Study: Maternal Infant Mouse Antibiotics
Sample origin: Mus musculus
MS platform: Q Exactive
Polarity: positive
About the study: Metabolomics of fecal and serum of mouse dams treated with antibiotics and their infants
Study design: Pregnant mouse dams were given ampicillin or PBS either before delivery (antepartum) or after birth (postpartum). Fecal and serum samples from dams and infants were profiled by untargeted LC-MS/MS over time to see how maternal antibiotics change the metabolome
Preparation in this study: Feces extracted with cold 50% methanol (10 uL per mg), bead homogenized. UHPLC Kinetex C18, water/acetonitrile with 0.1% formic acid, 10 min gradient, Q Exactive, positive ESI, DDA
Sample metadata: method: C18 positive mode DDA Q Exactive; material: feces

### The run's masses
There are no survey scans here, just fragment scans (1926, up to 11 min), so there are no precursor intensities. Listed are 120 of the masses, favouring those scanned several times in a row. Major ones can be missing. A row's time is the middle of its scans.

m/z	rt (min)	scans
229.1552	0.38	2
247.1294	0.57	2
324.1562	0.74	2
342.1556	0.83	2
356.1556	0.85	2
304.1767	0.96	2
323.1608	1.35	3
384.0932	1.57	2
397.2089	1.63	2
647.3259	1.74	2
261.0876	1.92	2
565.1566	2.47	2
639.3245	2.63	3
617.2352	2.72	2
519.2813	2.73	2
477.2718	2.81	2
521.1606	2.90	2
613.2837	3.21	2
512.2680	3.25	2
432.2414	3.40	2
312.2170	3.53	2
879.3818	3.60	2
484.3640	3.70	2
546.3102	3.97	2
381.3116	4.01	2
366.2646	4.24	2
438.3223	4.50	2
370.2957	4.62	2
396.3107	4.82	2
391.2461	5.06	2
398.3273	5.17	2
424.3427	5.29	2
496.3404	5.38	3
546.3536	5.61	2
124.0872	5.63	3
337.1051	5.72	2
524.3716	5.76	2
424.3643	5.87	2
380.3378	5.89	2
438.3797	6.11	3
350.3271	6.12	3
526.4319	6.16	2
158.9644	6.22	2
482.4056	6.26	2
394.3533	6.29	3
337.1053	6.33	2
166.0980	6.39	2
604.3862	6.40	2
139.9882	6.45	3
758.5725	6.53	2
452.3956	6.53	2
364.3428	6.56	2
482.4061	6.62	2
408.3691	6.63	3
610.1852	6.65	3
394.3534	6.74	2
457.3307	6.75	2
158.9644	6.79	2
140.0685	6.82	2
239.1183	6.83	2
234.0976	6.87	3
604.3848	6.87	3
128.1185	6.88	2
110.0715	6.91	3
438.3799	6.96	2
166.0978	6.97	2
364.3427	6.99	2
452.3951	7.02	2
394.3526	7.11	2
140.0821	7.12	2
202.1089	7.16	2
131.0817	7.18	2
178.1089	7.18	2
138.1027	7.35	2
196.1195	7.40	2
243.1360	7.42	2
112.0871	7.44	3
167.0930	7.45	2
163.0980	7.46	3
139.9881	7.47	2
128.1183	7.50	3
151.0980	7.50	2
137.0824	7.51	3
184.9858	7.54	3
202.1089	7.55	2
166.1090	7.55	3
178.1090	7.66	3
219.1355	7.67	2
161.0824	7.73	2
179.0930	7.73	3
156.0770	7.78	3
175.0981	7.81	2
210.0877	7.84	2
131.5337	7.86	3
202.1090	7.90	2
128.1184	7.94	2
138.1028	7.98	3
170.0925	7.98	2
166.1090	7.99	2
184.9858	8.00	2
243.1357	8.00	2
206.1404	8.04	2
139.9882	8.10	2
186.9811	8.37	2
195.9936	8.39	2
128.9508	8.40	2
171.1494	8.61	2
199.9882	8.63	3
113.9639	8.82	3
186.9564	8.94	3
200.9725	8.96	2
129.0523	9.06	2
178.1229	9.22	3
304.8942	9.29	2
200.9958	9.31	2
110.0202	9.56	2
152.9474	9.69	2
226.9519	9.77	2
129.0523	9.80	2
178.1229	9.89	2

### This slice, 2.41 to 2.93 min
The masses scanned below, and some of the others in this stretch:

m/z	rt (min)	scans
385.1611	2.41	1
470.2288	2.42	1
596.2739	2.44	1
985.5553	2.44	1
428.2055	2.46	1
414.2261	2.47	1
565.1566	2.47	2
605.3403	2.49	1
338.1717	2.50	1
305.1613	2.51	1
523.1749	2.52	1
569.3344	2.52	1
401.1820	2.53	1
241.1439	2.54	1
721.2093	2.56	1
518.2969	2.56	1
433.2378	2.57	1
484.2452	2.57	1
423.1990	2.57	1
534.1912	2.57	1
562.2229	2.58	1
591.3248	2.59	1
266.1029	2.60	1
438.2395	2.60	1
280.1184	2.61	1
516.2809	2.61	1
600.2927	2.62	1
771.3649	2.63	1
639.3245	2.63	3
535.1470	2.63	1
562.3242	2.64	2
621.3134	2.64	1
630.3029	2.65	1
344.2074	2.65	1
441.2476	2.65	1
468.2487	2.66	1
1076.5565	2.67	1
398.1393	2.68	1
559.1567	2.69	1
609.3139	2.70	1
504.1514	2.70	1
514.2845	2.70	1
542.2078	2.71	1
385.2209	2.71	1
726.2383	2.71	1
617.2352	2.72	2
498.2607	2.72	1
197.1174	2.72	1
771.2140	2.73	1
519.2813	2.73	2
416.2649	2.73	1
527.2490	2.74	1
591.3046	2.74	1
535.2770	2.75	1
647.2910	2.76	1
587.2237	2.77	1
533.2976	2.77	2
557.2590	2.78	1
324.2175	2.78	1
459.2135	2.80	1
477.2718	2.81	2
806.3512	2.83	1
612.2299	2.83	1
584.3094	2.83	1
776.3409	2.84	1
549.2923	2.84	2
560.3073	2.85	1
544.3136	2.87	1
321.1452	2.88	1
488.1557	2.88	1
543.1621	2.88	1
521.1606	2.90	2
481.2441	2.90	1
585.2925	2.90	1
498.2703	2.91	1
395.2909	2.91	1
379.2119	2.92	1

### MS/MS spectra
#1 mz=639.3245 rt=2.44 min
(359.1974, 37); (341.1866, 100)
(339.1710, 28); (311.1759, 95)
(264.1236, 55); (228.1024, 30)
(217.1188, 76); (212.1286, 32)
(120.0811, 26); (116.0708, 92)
Assigned ions: 341.1866 C20H25N2O3+, 311.1759 C19H23N2O2+. C30H47N4O11+; most likely C30H46N4O11 as [M+H]+. No structure assigned.
Chance of each structure for C30H46N4O11 [M+H]+:
CC(C)CC(NC(=O)C(Cc1ccccc1)NCC(=O)C(O)C(O)C(O)CO)C(=O)NC(C(=O)N1CCCC1C(=O)O)C(C)O (in silico) (0.11)
something else (0.89)

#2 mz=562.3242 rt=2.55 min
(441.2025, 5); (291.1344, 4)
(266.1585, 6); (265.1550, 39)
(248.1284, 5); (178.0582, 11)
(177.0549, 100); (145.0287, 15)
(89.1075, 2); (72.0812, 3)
Best ion formula, uncertain: C28H44N5O7+. Another ion of the same compound would help confirm this.

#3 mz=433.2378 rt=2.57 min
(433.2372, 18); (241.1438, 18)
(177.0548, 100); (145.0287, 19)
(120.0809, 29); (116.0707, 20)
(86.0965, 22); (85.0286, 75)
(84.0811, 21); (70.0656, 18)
Best ion formula, uncertain: C20H37N2O6S+. The call may need more than this one scan.

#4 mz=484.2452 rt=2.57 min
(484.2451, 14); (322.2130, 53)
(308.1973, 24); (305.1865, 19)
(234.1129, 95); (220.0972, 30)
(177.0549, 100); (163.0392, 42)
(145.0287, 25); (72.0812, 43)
Composition C26H34N3O6+; not identified further.

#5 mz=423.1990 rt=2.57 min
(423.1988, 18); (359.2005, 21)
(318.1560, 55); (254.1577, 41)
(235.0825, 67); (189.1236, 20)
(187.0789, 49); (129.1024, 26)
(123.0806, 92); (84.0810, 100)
C18H35N2O5S2+; most likely C18H34N2O5S2 as [M+H]+. No structure assigned. Class: Carboxylic acids and derivatives.

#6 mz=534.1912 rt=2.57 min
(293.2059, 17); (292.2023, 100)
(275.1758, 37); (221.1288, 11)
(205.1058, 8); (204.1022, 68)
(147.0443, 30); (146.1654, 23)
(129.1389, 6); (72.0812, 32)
C25H32N3O8S+; most likely C25H31N3O8S as [M+H]+. No structure assigned.

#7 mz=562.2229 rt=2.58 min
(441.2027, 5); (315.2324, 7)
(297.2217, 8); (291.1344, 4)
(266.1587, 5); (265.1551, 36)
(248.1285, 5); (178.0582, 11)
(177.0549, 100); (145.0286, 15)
Assigned ions: 297.2217 C21H29O+, 265.1551 C14H21N2O3+, 177.0549 C10H9O3+, 145.0286 C9H5O2+. C27H36N3O8S+; most likely C27H35N3O8S as [M+H]+. No structure assigned.
Chance of each structure for C27H35N3O8S [M+H]+:
COc1cc(C=CC(=O)NCCCCNC(=O)CC(SCC(N)C(=O)O)c2ccc(O)c(OC)c2)ccc1O (in silico) (0.15)
something else (0.85)

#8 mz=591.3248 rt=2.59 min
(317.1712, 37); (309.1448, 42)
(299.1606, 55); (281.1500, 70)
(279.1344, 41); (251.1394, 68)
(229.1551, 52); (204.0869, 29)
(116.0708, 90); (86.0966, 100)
C26H47N4O11+; most likely C26H46N4O11 as [M+H]+. No structure assigned.

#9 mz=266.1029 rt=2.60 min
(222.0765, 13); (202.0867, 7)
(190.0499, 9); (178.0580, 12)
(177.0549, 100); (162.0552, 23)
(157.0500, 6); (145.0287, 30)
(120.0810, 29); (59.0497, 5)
Assigned product ions: 222.0765 C11H12NO4+, 190.0499 C10H8NO3+, 177.0549 C10H9O3+, 162.0552 C9H8NO2+, 145.0287 C9H5O2+, 120.0810 C8H10N+. C13H16NO5+; most likely C13H15NO5 as [M+H]+. No structure assigned.

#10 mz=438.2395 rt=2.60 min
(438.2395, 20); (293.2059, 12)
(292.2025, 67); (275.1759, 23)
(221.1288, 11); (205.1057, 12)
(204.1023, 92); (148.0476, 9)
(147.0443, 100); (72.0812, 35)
Tentative: Dicoumaroyl Spermidine (C25H31N3O4, [M+H]+), O=C(C=Cc1ccc(O)cc1)NCCCCNCCCNC(=O)C=Cc1ccc(O)cc1, or a close isomer.

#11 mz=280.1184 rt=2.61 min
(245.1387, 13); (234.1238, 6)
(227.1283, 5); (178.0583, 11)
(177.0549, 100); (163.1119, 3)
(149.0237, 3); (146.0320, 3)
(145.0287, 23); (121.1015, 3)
Composition C14H18NO5+; not identified further.

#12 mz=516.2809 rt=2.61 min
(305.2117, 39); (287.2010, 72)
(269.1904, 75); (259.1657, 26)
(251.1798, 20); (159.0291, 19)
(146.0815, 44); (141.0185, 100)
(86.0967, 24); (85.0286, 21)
Composition C25H42NO10+; not identified further.

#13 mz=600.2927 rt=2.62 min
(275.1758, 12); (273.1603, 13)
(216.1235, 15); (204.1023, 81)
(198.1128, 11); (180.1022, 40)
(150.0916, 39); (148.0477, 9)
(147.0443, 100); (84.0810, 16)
C31H42N3O9+; most likely C31H41N3O9 as [M+H]+. No structure assigned.

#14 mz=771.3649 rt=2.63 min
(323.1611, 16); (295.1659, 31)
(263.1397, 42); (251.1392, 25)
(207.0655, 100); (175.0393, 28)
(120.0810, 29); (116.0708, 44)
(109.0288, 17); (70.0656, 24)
Fragments with one fitting formula: 120.0810 C8H10N+, 116.0708 C5H10NO2+, 109.0288 C6H5O2+, 70.0656 C4H8N+. Often a marker: 120.0810 (phenylalanine immonium), 70.0656 (proline immonium); isomers are possible. No confident formula. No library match.

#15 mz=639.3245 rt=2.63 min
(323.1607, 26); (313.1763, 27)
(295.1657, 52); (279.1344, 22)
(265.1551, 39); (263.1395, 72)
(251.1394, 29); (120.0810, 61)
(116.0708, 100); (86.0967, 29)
C30H47N4O11+; most likely C30H46N4O11 as [M+H]+. No structure assigned.
Chance of each structure for C30H46N4O11 [M+H]+:
CC(C)CC(NC(=O)C(NCC(=O)C(O)C(O)C(O)CO)C(C)O)C(=O)NC(Cc1ccccc1)C(=O)N1CCCC1C(=O)O (in silico) (0.18)
something else (0.82)

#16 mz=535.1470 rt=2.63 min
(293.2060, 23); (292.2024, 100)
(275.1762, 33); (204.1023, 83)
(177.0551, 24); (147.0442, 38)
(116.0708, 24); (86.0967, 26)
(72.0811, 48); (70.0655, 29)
Fragments with one fitting formula: 116.0708 C5H10NO2+, 86.0967 C5H12N+, 72.0811 C4H10N+, 70.0655 C4H8N+. Often a marker: 86.0967 (leucine or isoleucine immonium), 70.0655 (proline immonium); isomers are possible. No confident formula. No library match.

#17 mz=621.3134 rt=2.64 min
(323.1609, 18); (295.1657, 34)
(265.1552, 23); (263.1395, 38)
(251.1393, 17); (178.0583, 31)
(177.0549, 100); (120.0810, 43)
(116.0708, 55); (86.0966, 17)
Elutes with scan 1, and together they fit one molecule, C30H46N4O11, as [M+H]+ there and [M+H-H2O]+ here. So this ion is probably C30H45N4O10+.
Chance of each structure for C30H44N4O10 [M+H]+:
CC=C(NCC(=O)C(O)C(O)C(O)CO)C(=O)NC(CC(C)C)C(=O)NC(Cc1ccccc1)C(=O)N1CCCC1C(=O)O (in silico) (0.08)
CC=C(NCC(=O)C(O)C(O)C(O)CO)C(=O)NC(C(=O)NC(Cc1ccccc1)C(=O)N1CCCC1C(=O)O)C(C)CC (in silico) (0.06)
something else (0.86)

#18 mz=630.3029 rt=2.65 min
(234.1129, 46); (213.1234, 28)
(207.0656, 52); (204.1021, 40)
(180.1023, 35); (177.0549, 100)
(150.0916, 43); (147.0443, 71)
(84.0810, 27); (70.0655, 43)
C32H44N3O10+; most likely C32H43N3O10 as [M+H]+. No structure assigned. A better scan would help confirm this.

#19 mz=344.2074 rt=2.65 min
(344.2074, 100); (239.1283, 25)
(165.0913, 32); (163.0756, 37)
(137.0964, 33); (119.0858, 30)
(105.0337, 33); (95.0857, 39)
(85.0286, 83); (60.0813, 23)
Assigned product ions: 163.0756 C10H11O2+, 95.0857 C7H11+, 85.0286 C4H5O2+. Lipid: CAR 10:2;O2 (C17H29NO6, [M+H]+).

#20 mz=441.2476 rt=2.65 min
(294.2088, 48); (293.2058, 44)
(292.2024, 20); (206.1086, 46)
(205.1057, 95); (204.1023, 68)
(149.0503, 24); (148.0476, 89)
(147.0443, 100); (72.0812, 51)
Fragments with one fitting formula: 72.0812 C4H10N+. No confident formula. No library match.

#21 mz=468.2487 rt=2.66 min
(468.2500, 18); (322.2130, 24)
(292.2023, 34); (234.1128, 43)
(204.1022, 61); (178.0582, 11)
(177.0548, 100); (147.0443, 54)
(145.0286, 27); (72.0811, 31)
Peaks explained: 204.1022 C12H14NO2+, 177.0548 C10H9O3+. [M+H]+ of C26H33N3O5; a weak lead is COc1cc(C=CC(=O)NCCCCN(CCCN)C(=O)C=Cc2ccc(O)cc2)ccc1O or something close to it.
Chance of each structure for C26H33N3O5 [M+H]+:
COc1cc(C=CC(=O)NCCCCN(CCCN)C(=O)C=Cc2ccc(O)cc2)ccc1O (0.12)
COc1cc(C=CC(=O)NCCCCNCCCNC(=O)C=Cc2ccc(O)cc2)ccc1O (0.11)
COc1cc(C=CC(=O)N(CCCCN)CCCNC(=O)C=Cc2ccc(O)cc2)ccc1O (0.10)
COc1cc(C=CC(=O)NCCCNCCCCNC(=O)C=Cc2ccc(O)cc2)ccc1O (0.05)
something else (0.62)

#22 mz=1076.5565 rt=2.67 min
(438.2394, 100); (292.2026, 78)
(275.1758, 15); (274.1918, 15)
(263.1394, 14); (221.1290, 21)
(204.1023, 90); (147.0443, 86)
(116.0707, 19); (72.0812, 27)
Fragments with one fitting formula: 116.0707 C5H10NO2+, 72.0812 C4H10N+. No confident formula. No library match.

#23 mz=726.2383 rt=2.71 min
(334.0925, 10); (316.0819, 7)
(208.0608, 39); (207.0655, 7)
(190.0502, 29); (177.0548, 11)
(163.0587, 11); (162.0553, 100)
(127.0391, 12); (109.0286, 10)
Fragments with one fitting formula: 127.0391 C6H7O3+, 109.0286 C6H5O2+. Candidate ion formulas, none certain: C40H40NO10S+ 0.20. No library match.

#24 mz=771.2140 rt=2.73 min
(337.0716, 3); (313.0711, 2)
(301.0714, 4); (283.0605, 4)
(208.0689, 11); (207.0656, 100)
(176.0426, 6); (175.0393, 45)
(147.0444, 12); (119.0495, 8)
Composition C37H39O18+; not identified further.

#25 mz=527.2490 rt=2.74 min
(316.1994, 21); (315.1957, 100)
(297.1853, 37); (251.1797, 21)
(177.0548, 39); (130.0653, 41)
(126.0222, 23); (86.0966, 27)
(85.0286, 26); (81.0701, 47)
Fragments with one fitting formula: 130.0653 C9H8N+, 86.0966 C5H12N+, 85.0286 C4H5O2+, 81.0701 C6H9+. Often a marker: 130.0653 (indole methylene), 86.0966 (leucine or isoleucine immonium); isomers are possible. No confident formula. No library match.

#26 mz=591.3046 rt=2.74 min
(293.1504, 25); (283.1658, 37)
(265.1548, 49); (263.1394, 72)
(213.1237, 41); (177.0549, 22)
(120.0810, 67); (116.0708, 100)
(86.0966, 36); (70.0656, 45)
Best ion formula, uncertain: C29H43N4O9+. Another ion of the same compound would help confirm this.

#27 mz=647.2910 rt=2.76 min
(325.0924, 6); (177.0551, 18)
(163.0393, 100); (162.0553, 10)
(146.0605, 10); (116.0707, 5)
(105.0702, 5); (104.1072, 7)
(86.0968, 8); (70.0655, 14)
C29H44N4NaO11+; most likely C29H44N4O11 as [M+Na]+. No structure assigned. Another ion of the same compound would help confirm this.

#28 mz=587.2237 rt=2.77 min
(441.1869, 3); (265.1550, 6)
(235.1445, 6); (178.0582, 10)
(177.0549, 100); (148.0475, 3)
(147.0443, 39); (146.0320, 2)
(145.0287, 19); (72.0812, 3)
C29H35N2O11+; most likely C29H34N2O11 as [M+H]+. No structure assigned.

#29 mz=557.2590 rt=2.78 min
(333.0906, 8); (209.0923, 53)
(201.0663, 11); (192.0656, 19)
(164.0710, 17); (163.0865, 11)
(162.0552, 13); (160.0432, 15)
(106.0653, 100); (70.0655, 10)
C26H38N4NaO8+; most likely C26H38N4O8 as [M+Na]+. No structure assigned. Another ion of the same compound would help confirm this.

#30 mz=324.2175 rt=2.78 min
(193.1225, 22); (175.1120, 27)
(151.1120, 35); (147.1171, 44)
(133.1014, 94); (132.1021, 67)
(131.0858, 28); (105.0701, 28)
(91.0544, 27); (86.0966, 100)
Composition C18H30NO4+; not identified further. Class: Carboxylic acids and derivatives.

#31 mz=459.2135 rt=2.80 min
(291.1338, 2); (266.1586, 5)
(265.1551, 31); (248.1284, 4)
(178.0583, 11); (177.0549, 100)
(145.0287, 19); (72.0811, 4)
Peaks explained: 265.1551 C14H21N2O3+, 177.0549 C10H9O3+. Best ion formula, uncertain: C24H31N2O7+.

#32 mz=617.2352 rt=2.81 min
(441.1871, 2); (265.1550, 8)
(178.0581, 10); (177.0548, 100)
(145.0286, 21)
Peaks explained: 265.1550 C14H21N2O3+, 177.0548 C10H9O3+, 145.0286 C9H5O2+. Composition C30H37N2O12+; not identified further.

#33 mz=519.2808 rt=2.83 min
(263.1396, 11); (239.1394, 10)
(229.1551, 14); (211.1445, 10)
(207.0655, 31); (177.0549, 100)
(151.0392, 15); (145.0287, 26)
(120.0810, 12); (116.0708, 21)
C26H39N4O7+; most likely C26H38N4O7 as [M+H]+. No structure assigned. A better scan would help confirm this.

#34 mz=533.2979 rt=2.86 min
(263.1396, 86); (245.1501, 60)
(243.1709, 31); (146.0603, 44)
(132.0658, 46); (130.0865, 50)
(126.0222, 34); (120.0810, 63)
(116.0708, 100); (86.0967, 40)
C27H41N4O7+; most likely C27H40N4O7 as [M+H]+. No structure assigned.

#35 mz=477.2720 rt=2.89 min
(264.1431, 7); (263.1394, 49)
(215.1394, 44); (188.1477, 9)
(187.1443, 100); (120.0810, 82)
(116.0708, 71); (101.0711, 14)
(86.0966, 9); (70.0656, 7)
C24H37N4O6+; most likely C24H36N4O6 as [M+H]+. No structure assigned.
Chance of each structure for C24H36N4O6 [M+H]+:
CCC(C)C(NC(=O)C(N)C(C)O)C(=O)NC(Cc1ccccc1)C(=O)N1CCCC1C(=O)O (in silico) (0.19)
CC(C)CC(NC(=O)C(N)C(C)O)C(=O)NC(Cc1ccccc1)C(=O)N1CCCC1C(=O)O (in silico) (0.03)
something else (0.78)

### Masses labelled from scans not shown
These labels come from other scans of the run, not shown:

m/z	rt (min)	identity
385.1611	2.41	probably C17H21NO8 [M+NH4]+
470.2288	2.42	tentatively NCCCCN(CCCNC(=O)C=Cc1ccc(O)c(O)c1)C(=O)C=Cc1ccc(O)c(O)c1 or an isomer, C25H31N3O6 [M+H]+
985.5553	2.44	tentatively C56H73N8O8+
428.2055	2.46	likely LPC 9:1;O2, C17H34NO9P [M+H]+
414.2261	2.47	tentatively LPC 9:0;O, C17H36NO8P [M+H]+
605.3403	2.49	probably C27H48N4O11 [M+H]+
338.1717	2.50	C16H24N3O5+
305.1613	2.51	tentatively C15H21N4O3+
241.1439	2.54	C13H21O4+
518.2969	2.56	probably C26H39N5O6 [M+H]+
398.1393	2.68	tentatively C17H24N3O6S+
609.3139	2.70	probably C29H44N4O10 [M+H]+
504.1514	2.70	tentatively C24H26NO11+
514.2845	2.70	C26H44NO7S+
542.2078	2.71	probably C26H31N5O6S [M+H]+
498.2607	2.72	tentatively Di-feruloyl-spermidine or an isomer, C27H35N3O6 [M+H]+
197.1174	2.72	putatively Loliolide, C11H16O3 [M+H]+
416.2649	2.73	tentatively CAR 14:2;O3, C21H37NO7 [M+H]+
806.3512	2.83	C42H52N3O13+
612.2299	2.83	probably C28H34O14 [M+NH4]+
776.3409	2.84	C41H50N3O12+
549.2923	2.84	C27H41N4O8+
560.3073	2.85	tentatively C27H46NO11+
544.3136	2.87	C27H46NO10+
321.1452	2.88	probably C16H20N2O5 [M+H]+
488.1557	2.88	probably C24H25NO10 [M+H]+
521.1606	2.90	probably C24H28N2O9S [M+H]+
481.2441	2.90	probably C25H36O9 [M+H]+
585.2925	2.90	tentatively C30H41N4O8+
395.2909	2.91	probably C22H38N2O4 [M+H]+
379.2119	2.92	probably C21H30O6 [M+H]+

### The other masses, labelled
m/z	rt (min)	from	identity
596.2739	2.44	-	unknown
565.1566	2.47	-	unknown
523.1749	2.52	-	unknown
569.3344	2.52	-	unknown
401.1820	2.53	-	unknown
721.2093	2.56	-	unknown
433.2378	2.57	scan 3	tentatively C20H37N2O6S+
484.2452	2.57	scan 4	C26H34N3O6+
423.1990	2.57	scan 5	probably C18H34N2O5S2 [M+H]+
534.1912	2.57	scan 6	probably C25H31N3O8S [M+H]+
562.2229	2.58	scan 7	probably C27H35N3O8S [M+H]+
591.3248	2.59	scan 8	probably C26H46N4O11 [M+H]+
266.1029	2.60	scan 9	probably C13H15NO5 [M+H]+
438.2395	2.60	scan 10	tentatively Dicoumaroyl Spermidine or an isomer, C25H31N3O4 [M+H]+
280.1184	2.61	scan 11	C14H18NO5+
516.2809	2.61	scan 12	C25H42NO10+
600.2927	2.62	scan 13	probably C31H41N3O9 [M+H]+
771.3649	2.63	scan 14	unknown
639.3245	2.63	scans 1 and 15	probably C30H46N4O11 [M+H]+
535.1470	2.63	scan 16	unknown
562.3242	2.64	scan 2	tentatively C28H44N5O7+
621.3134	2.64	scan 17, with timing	probably [M+H-H2O]+ of the molecule that gives 639.3245 (C30H46N4O11)
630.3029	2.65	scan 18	probably C32H43N3O10 [M+H]+
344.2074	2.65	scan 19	CAR 10:2;O2, C17H29NO6 [M+H]+
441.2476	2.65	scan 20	unknown
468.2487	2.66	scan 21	tentatively COc1cc(C=CC(=O)NCCCCN(CCCN)C(=O)C=Cc2ccc(O)cc2)ccc1O or an isomer, C26H33N3O5 [M+H]+
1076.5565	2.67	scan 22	unknown
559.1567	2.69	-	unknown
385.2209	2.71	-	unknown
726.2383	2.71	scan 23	unknown
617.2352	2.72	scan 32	C30H37N2O12+
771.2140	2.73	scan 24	C37H39O18+
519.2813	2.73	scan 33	probably C26H38N4O7 [M+H]+
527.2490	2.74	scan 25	unknown
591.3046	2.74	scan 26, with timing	probably [M+H-H2O]+ of the molecule that gives 609.3139 (C29H44N4O10)
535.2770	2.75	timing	probably [M+H]+ of the molecule that gives 557.2590 (C26H38N4O8)
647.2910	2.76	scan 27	probably C29H44N4O11 [M+Na]+
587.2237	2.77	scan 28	probably C29H34N2O11 [M+H]+
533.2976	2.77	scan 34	probably C27H40N4O7 [M+H]+
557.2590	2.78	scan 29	probably C26H38N4O8 [M+Na]+
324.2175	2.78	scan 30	C18H30NO4+
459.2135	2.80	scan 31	tentatively C24H31N2O7+
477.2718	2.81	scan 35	probably C24H36N4O6 [M+H]+
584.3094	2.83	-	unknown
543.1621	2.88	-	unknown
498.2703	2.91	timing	probably [M+NH4]+ of the molecule that gives 481.2441 (C25H36O9)

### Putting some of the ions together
- At 2.63 min, 2 masses probably come from one molecule, C30H46N4O11: 639.3245 [M+H]+ and 621.3134 [M+H-H2O]+.
- At 2.70 min, 2 masses probably come from one molecule, C29H44N4O10: 609.3139 [M+H]+ and 591.3046 [M+H-H2O]+.
- At 2.78 min, 2 masses probably come from one molecule, C26H38N4O8: 557.2590 [M+Na]+ and 535.2770 [M+H]+.
- At 2.90 min, 2 masses probably come from one molecule, C25H36O9: 481.2441 [M+H]+ and 498.2703 [M+NH4]+.